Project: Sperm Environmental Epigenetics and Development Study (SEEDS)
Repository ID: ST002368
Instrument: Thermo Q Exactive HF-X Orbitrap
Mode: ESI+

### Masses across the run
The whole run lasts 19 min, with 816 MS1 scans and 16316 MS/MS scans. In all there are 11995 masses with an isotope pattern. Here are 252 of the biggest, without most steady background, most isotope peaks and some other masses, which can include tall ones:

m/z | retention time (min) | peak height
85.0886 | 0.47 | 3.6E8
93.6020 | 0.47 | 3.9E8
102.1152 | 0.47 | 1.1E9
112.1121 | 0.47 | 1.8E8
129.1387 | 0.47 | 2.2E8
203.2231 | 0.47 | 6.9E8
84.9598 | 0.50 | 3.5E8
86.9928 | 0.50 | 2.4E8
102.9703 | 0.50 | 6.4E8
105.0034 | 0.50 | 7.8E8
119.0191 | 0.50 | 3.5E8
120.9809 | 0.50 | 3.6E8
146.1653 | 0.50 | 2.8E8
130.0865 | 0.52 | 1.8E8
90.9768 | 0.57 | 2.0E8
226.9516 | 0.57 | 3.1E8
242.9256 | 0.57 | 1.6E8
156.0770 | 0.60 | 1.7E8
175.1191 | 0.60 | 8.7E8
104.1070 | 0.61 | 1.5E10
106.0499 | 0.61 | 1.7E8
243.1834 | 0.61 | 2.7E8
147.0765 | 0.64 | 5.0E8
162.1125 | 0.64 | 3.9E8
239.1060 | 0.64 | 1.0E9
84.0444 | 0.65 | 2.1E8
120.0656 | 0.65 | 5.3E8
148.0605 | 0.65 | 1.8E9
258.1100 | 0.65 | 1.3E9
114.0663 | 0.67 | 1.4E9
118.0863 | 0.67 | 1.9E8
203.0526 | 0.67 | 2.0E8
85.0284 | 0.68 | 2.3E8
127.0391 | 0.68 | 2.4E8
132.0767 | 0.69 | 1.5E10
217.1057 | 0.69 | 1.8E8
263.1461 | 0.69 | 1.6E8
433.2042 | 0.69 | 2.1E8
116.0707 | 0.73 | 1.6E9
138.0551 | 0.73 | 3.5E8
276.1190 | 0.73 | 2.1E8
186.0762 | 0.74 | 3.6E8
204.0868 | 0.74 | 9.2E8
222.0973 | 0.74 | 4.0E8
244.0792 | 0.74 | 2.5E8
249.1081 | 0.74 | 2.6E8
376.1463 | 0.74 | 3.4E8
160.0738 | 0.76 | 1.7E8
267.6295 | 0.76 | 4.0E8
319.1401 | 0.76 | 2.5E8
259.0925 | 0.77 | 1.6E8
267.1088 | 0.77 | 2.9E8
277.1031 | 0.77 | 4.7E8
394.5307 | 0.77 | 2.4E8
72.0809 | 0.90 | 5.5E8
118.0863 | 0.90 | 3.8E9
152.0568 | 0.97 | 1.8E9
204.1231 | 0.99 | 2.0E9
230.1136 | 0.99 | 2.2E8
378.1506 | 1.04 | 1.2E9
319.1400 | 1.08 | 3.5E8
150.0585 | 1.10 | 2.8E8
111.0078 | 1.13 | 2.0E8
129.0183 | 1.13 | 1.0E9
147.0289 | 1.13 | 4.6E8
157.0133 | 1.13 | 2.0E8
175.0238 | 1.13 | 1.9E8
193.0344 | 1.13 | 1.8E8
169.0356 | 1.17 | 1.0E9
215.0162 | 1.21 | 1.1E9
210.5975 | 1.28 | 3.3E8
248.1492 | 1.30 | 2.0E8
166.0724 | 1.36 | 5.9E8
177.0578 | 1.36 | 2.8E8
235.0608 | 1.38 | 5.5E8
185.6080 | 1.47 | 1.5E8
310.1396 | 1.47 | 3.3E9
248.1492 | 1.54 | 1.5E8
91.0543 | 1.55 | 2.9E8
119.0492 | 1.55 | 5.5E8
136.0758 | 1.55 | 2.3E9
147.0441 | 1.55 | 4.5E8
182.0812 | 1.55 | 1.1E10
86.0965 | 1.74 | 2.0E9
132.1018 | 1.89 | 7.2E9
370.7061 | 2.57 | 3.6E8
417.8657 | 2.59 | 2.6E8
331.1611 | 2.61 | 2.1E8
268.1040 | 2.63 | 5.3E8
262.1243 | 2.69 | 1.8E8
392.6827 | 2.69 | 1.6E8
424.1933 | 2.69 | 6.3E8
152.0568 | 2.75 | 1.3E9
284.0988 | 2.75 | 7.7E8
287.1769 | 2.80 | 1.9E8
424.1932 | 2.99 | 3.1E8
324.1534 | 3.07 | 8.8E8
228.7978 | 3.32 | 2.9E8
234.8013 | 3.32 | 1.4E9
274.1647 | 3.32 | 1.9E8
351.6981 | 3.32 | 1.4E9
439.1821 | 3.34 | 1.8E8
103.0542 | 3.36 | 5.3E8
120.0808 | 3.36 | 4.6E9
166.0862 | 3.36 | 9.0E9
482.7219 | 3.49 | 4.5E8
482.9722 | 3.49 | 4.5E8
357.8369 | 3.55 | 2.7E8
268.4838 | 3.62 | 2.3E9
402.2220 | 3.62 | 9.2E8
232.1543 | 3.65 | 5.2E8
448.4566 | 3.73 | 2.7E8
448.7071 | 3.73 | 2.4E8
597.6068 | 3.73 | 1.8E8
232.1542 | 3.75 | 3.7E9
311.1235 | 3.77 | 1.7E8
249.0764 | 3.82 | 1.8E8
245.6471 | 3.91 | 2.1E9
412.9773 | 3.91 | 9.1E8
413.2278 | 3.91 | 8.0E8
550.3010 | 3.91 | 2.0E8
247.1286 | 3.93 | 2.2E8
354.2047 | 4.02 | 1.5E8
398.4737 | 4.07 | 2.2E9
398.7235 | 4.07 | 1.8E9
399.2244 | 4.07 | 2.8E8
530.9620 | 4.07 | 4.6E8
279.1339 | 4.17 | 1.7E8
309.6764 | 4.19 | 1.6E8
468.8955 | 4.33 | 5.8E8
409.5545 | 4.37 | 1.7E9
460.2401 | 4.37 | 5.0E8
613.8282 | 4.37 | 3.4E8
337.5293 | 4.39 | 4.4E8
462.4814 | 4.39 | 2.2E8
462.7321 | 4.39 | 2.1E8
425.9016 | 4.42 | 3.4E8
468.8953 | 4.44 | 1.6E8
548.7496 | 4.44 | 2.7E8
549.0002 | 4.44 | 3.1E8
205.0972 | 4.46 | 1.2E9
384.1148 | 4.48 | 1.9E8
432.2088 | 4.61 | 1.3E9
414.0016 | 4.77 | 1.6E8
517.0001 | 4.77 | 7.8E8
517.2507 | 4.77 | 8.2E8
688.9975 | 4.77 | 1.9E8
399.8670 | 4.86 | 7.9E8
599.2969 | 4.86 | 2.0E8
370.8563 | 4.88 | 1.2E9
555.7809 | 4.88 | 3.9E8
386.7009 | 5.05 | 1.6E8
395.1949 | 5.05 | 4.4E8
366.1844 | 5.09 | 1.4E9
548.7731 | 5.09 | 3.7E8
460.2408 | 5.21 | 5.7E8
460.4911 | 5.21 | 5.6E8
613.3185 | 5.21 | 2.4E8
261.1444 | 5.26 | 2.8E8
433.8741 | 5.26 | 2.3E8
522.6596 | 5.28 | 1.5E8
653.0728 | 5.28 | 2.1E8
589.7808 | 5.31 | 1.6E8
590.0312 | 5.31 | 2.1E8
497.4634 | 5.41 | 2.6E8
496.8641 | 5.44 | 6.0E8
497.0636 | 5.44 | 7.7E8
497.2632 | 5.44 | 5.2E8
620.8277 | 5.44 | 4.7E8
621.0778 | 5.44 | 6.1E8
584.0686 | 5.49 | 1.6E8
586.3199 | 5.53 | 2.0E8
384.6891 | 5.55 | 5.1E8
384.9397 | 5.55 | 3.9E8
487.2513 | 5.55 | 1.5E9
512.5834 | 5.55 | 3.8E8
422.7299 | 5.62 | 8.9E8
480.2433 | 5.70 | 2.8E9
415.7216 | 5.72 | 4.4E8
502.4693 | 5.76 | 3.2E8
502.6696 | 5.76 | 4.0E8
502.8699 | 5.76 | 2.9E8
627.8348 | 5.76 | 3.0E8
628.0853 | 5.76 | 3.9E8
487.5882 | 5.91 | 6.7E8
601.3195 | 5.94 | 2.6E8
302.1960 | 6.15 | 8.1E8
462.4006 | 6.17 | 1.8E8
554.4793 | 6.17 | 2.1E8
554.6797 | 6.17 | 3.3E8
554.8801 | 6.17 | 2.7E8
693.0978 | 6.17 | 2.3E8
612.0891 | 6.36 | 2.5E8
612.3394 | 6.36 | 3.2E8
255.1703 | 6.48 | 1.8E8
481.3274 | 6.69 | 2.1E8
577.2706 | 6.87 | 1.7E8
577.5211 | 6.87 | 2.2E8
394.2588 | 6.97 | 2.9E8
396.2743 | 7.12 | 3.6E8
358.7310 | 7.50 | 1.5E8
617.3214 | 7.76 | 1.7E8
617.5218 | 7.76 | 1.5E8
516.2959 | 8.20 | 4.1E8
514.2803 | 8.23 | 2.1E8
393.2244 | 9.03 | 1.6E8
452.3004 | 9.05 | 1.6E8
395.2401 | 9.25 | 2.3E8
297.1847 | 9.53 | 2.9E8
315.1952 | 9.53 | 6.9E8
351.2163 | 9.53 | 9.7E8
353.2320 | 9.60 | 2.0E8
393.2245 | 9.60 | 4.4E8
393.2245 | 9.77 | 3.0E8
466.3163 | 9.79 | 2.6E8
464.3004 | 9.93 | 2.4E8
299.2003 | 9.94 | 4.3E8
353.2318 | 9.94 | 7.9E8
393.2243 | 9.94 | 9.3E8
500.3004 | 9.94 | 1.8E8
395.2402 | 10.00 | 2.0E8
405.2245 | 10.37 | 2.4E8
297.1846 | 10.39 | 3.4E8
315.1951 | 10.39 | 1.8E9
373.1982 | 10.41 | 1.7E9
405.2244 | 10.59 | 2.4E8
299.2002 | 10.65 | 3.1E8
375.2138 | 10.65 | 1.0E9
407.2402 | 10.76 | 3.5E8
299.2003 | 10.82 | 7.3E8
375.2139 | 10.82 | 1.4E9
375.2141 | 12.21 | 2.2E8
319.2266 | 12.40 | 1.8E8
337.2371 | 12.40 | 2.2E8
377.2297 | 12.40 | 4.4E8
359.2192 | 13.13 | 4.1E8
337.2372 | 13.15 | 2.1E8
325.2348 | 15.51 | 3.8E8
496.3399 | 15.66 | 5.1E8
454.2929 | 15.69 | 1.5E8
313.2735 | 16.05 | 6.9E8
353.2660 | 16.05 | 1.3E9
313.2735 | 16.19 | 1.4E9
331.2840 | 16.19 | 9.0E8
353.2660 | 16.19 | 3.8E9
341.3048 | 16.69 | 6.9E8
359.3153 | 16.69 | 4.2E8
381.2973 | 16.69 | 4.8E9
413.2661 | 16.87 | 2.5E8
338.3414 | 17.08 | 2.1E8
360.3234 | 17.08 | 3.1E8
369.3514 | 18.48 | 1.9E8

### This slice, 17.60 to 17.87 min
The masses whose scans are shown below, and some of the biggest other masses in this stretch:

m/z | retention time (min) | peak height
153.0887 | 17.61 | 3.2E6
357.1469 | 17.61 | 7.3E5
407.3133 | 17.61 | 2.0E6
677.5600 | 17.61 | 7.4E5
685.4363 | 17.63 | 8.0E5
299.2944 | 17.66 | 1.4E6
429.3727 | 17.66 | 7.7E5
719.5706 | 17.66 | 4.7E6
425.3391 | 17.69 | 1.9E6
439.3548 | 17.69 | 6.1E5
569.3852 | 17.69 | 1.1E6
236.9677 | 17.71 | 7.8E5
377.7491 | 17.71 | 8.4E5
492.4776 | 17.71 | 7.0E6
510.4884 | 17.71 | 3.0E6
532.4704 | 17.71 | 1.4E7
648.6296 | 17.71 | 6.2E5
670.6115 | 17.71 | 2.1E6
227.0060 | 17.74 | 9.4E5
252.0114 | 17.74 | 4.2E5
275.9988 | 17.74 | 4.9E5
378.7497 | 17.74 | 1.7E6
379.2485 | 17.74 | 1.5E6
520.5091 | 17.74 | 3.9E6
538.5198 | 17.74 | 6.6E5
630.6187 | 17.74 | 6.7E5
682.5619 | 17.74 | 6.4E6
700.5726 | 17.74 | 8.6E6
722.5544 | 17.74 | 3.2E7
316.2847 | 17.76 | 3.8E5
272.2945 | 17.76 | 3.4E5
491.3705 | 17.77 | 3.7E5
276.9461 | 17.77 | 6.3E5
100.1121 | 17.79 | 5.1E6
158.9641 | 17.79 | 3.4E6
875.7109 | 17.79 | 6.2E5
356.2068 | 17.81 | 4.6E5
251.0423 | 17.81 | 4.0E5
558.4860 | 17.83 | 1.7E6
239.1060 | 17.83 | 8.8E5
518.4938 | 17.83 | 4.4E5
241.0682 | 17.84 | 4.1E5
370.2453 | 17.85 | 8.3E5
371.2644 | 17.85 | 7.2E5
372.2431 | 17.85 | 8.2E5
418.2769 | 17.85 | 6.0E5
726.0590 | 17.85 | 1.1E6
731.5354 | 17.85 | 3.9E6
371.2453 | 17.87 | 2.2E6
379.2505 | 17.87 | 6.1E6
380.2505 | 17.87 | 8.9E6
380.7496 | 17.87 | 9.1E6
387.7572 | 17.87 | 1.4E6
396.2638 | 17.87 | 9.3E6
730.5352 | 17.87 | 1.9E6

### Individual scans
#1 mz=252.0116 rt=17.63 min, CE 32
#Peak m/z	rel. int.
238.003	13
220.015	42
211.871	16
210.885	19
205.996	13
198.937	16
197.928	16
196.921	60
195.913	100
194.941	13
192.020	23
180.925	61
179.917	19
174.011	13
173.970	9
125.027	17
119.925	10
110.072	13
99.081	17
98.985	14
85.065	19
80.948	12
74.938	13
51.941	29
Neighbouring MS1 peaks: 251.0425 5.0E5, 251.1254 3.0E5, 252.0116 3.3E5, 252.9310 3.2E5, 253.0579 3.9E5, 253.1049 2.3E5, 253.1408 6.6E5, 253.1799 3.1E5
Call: Reads as inorganic or metal-containing ion.

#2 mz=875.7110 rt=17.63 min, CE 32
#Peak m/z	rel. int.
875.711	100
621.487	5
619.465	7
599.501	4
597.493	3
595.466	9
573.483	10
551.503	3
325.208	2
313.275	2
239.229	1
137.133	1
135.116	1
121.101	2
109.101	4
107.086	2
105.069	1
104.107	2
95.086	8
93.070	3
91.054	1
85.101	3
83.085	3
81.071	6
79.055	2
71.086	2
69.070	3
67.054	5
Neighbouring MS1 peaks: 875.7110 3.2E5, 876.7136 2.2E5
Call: Ion formula C55H96NaO6+; adduct and structure open. Likely class: Glycerolipids.
Peak assignments:
- m/z 67.054 C5H7+
- m/z 69.070 C5H9+
- m/z 71.086 C5H11+
- m/z 79.055 C6H7+
- m/z 81.071 C6H9+
- m/z 83.085 C6H11+
- m/z 85.101 C6H13+
- m/z 91.054 C7H7+
- m/z 93.070 C7H9+
- m/z 95.086 C7H11+
- m/z 105.069 C8H9+
- m/z 107.086 C8H11+
- m/z 109.101 C8H13+
- m/z 121.101 C9H13+
- m/z 135.116 C10H15+
- m/z 137.133 C10H17+
- m/z 313.275 C19H37O3+
- m/z 599.501 C37H68NaO4+
- m/z 875.711 C55H96NaO6+ precursor

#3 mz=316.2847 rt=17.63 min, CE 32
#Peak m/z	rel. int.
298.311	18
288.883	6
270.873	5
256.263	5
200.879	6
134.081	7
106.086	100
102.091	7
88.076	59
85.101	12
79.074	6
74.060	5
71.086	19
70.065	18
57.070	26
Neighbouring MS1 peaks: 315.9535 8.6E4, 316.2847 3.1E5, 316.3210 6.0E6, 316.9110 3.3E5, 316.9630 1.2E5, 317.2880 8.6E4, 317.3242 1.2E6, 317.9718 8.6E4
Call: Likely formula C18H37NO3 ([M+H]+, ion C18H38NO3+). The spectrum may be mixed.
Candidates for C18H37NO3 [M+H]+, with the chance of each:
- N,N-bis(2-hydroxyethyl)tetradecanamide, CCCCCCCCCCCCCC(=O)N(CCO)CCO, p=0.25
- something else, p=0.75
Peak assignments:
- m/z 57.070 C4H9+
- m/z 70.065 C4H8N+
- m/z 71.086 C5H11+
- m/z 74.060 C3H8NO+
- m/z 85.101 C6H13+
- m/z 88.076 C4H10NO+
- m/z 102.091 C5H12NO+
- m/z 106.086 C4H12NO2+
- m/z 134.081 C5H12NO3+ loss of C13H26
- m/z 256.263 C16H34NO+ loss of C2H4O2

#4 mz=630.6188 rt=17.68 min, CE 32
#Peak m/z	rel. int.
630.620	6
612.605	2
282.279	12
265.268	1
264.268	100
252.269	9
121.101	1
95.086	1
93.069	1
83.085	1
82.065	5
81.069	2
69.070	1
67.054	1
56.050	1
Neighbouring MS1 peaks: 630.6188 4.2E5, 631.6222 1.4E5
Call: The fragments point to ceramide: Cer 18:1;O2/24:1, C42H81NO3, [M+H-H2O]+. Double-bond positions are not determined.
Peak assignments:
- m/z 82.065 C5H8N+
- m/z 252.269 C17H34N+
- m/z 264.268 C18H34N+
- m/z 282.279 C18H36NO+
- m/z 630.620 C42H80NO2+ precursor

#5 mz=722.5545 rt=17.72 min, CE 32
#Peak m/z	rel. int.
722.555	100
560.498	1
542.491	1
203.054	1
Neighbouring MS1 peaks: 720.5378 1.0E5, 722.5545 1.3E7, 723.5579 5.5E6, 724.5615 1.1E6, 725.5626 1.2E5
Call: Likely formula C40H77NO8 ([M+Na]+, ion C40H77NNaO8+).
Peak assignments:
- m/z 203.054 C6H12NaO6+
- m/z 542.491 C34H65NNaO2+ loss of C6H12O6
- m/z 722.555 C40H77NNaO8+ precursor

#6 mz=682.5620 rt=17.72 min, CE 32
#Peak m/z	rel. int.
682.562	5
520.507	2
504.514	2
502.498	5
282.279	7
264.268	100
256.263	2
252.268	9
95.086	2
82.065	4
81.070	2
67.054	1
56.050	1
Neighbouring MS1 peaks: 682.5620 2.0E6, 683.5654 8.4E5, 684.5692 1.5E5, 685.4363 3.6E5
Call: Probably HexCer 34:1;O2, C40H77NO8, as [M+H-H2O]+.
Peak assignments:
- m/z 252.268 C17H34N+
- m/z 264.268 C18H34N+
- m/z 282.279 C18H36NO+
- m/z 502.498 C34H64NO+ loss of C6H12O6
- m/z 682.562 C40H76NO7+ precursor

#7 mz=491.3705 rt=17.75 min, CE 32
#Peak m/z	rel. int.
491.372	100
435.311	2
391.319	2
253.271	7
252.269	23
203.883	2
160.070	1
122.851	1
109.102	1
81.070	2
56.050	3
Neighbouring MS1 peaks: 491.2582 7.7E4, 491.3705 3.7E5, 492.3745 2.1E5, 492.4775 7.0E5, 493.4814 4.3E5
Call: By mass alone: 109.102 C8H13+, 81.070 C6H9+, 56.050 C3H6N+.

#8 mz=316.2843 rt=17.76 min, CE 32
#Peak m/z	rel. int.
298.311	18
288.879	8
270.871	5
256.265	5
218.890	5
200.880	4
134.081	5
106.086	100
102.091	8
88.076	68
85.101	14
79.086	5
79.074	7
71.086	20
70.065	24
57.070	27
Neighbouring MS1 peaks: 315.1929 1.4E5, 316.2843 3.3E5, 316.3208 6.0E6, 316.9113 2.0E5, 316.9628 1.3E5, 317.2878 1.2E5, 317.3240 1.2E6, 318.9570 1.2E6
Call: Ion formula C18H38NO3+; adduct and structure open.
Candidates for C18H37NO3 [M+H]+, with the chance of each:
- N,N-bis(2-hydroxyethyl)tetradecanamide, CCCCCCCCCCCCCC(=O)N(CCO)CCO, p=0.25
- something else, p=0.75
Peak assignments:
- m/z 57.070 C4H9+
- m/z 70.065 C4H8N+
- m/z 71.086 C5H11+
- m/z 85.101 C6H13+
- m/z 88.076 C4H10NO+
- m/z 102.091 C5H12NO+
- m/z 106.086 C4H12NO2+
- m/z 134.081 C5H12NO3+ loss of C13H26

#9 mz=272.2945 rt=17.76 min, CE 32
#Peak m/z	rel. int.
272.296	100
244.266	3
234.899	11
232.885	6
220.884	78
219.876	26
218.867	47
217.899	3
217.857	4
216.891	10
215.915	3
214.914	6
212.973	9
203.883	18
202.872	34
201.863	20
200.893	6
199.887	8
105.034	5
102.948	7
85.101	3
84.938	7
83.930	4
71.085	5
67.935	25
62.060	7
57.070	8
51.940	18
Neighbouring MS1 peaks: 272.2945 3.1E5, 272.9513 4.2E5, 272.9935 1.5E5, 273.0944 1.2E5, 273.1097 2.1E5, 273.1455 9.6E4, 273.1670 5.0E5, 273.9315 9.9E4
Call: Reads as inorganic or metal-containing ion. The spectrum may be mixed.

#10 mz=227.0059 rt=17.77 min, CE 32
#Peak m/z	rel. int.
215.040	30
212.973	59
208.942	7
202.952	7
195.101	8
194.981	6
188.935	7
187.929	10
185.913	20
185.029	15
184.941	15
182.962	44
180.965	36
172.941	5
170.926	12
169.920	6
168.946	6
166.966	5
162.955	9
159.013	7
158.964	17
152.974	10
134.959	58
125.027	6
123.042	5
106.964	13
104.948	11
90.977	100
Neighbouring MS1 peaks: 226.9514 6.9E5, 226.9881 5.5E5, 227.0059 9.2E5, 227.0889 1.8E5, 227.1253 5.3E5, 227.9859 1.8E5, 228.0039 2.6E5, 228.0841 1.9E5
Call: Reads as inorganic or metal-containing ion. The spectrum may be mixed.

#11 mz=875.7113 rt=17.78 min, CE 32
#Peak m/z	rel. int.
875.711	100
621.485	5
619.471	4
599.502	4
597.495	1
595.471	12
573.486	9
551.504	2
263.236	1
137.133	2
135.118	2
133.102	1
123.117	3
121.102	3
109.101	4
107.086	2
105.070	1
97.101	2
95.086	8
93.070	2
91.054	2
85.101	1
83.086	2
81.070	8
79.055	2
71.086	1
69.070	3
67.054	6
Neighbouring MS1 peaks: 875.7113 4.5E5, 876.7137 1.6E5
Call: Likely formula C55H96O6 ([M+Na]+, ion C55H96NaO6+). Likely class: Glycerolipids.
Peak assignments:
- m/z 67.054 C5H7+
- m/z 69.070 C5H9+
- m/z 71.086 C5H11+
- m/z 79.055 C6H7+
- m/z 81.070 C6H9+
- m/z 83.086 C6H11+
- m/z 85.101 C6H13+
- m/z 91.054 C7H7+
- m/z 93.070 C7H9+
- m/z 95.086 C7H11+
- m/z 97.101 C7H13+
- m/z 105.070 C8H9+
- m/z 107.086 C8H11+
- m/z 109.101 C8H13+
- m/z 121.102 C9H13+
- m/z 123.117 C9H15+
- m/z 135.118 C10H15+
- m/z 137.133 C10H17+
- m/z 551.504 C35H67O4+
- m/z 573.486 C35H66NaO4+
- m/z 619.471 C39H64NaO4+
- m/z 621.485 C39H66NaO4+
- m/z 875.711 C55H96NaO6+ precursor

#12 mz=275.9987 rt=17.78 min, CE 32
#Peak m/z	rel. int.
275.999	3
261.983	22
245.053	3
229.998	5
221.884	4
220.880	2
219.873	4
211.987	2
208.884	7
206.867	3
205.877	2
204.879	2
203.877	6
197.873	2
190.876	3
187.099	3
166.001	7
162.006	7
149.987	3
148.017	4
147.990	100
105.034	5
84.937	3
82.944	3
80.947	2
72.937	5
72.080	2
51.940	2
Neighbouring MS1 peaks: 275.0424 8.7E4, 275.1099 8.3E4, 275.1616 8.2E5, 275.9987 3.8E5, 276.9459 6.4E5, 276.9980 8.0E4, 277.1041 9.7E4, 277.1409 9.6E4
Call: Reads as inorganic or metal-containing ion.

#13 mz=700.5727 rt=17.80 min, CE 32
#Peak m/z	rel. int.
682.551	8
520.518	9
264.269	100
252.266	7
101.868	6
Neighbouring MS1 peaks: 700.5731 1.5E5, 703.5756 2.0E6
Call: Elutes with scan 6, and the two masses fit one molecule, C40H77NO8, as [M+H-H2O]+ there and [M+H]+ here. Level 3: HexCer 18:1;O2/16:0 | C40H77NO8 | [M+H]+.
Peak assignments:
- m/z 264.269 C18H34N+

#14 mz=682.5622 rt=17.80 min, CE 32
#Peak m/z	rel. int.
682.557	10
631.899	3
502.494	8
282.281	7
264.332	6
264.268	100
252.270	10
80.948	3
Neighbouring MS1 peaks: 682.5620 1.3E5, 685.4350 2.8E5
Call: Tentative composition C40H76NO7+. This ion alone may not settle the call.
Peak assignments:
- m/z 264.268 C18H34N+
- m/z 682.557 C40H76NO7+ precursor

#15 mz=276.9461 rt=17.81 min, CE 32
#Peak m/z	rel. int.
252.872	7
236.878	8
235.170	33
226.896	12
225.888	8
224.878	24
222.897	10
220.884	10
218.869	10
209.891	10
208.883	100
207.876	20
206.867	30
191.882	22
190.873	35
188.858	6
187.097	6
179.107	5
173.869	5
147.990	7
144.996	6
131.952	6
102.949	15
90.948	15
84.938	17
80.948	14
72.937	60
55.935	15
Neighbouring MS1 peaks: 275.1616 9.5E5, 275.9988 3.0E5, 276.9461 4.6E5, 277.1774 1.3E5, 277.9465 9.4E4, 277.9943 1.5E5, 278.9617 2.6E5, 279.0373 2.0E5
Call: Reads as inorganic or metal-containing ion.

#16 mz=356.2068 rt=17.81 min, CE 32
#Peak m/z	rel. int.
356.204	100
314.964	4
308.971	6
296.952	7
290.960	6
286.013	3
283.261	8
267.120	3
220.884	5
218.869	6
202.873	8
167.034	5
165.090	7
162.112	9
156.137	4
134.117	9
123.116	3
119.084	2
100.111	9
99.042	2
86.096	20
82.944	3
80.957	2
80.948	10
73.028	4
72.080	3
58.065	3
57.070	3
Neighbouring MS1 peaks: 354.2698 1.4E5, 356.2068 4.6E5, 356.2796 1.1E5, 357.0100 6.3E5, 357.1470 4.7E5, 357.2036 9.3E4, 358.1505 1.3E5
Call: By mass alone: 162.112 C7H16NO3+, 134.117 C6H16NO2+, 86.096 C5H12N+, 73.028 C3H5O2+, 72.080 C4H10N+, 58.065 C3H8N+, 57.070 C4H9+.

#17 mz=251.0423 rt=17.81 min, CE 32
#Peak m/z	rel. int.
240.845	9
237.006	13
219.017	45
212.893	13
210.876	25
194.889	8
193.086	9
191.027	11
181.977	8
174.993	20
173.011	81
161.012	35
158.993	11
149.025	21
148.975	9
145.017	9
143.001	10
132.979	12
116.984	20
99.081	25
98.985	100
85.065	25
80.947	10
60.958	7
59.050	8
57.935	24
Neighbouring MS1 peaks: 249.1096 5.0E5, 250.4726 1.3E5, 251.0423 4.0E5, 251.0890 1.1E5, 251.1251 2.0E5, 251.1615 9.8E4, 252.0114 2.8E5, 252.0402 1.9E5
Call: Neutral losses: CH4O to 219.017. By mass alone: 99.081 C6H11O+, 85.065 C5H9O+, 59.050 C3H7O+. The spectrum may be mixed.

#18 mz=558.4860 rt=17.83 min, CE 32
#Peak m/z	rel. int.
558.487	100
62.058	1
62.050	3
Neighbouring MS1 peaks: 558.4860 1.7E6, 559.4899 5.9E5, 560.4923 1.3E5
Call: Ion formula C34H65NNaO3+; adduct and structure open. This ion alone may not settle the call.

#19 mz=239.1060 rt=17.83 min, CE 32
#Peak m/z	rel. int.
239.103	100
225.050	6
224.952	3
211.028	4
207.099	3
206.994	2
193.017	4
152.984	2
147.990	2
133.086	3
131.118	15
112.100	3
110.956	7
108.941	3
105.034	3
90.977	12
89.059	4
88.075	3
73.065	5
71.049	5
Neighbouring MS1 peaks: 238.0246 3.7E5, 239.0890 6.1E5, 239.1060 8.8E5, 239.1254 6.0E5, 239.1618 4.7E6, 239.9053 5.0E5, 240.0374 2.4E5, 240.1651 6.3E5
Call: Tentative composition C8H19N2O4S+. The call may need more than this one scan. The spectrum may be mixed.

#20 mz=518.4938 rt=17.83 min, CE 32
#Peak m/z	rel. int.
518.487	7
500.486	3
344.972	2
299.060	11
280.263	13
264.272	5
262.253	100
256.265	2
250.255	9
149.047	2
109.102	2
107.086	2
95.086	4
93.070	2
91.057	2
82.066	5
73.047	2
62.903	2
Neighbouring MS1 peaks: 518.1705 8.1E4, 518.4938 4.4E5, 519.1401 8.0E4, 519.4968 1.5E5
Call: A weak lead: Cer 34:2;O2, C34H65NO3, [M+H-H2O]+.
Peak assignments:
- m/z 82.066 C5H8N+
- m/z 262.253 C18H32N+
- m/z 280.263 C18H34NO+

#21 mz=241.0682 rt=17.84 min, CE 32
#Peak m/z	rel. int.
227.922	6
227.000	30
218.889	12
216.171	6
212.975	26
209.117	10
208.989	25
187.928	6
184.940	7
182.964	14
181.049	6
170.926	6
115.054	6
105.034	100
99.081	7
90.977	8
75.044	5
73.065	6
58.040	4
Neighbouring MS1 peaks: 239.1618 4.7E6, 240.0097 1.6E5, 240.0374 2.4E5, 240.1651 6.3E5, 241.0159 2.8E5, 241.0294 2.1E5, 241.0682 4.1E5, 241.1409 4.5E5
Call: By mass alone: 99.081 C6H11O+, 75.044 C3H7O2+, 73.065 C4H9O+. The spectrum may be mixed.

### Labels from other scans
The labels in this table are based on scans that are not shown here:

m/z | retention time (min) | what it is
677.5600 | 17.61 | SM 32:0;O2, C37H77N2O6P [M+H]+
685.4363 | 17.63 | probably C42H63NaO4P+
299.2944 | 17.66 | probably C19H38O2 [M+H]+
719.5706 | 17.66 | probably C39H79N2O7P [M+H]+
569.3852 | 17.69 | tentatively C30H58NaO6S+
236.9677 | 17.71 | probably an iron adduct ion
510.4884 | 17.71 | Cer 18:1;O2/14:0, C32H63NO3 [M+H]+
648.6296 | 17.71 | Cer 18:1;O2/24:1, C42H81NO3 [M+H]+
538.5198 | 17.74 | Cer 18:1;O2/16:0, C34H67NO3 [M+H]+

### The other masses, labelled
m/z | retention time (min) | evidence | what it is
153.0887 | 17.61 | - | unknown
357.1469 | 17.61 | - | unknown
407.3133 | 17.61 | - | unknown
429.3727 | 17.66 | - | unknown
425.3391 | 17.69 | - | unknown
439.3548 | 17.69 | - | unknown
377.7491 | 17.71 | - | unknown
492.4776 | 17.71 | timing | probably [M+H-H2O]+ of the molecule that gives 510.4884 (Cer 18:1;O2/14:0)
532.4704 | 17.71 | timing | probably [M+Na]+ of the molecule that gives 510.4884 (Cer 18:1;O2/14:0)
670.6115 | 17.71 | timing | probably [M+Na]+ of the molecule that gives 648.6296 (Cer 18:1;O2/24:1)
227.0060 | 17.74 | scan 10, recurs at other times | probably an inorganic or metal-containing ion (perhaps background, or a peak's tail)
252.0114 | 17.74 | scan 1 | probably an inorganic or metal-containing ion
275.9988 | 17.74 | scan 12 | probably an inorganic or metal-containing ion
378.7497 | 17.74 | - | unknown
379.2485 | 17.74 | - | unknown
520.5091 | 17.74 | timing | probably [M+H-H2O]+ of the molecule that gives 538.5198 (Cer 18:1;O2/16:0)
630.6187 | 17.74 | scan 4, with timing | probably [M+H-H2O]+ of the molecule that gives 648.6296 (Cer 18:1;O2/24:1)
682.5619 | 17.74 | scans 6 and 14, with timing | probably [M+H-H2O]+ of the molecule that gives 700.5726 (HexCer 18:1;O2/16:0)
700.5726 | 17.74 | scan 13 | HexCer 18:1;O2/16:0, C40H77NO8 [M+H]+
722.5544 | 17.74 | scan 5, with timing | probably [M+Na]+ of the molecule that gives 700.5726 (HexCer 18:1;O2/16:0)
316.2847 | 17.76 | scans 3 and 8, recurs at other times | probably C18H37NO3 [M+H]+ (the spectrum may be mixed) (perhaps background, or a peak's tail)
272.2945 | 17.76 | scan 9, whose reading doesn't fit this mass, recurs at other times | unknown (perhaps background, or a peak's tail)
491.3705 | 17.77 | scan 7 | unknown
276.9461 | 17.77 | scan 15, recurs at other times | probably an inorganic or metal-containing ion (perhaps background, or a peak's tail)
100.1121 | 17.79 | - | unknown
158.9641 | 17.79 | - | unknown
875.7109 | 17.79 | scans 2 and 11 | probably C55H96O6 [M+Na]+
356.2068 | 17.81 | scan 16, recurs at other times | unknown (perhaps background, or a peak's tail)
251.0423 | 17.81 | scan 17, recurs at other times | unknown (perhaps background, or a peak's tail)
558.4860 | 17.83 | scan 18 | probably C34H65NNaO3+
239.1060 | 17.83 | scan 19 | tentatively C8H19N2O4S+ (the spectrum may be mixed)
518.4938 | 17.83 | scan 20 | tentatively Cer 34:2;O2, C34H65NO3 [M+H-H2O]+
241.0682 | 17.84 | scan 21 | unknown
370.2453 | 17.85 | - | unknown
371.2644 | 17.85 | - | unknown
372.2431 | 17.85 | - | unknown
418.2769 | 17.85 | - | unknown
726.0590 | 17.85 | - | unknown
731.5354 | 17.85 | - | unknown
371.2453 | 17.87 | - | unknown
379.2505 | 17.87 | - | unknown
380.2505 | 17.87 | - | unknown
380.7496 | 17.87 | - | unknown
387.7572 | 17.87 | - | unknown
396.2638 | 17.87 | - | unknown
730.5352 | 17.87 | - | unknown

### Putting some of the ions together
- At 17.71 min, 3 masses probably come from one molecule, Cer 18:1;O2/14:0 (C32H63NO3): 510.4884 [M+H]+, 532.4704 [M+Na]+ and 492.4776 [M+H-H2O]+.
- At 17.71 min, 3 masses probably come from one molecule, Cer 18:1;O2/24:1 (C42H81NO3): 648.6296 [M+H]+, 670.6115 [M+Na]+ and 630.6187 [M+H-H2O]+.
- At 17.74 min, 3 masses probably come from one molecule, HexCer 18:1;O2/16:0 (C40H77NO8): 700.5726 [M+H]+, 722.5544 [M+Na]+ and 682.5619 [M+H-H2O]+.
- At 17.74 min, 2 masses probably come from one molecule, Cer 18:1;O2/16:0 (C34H67NO3): 538.5198 [M+H]+ and 520.5091 [M+H-H2O]+.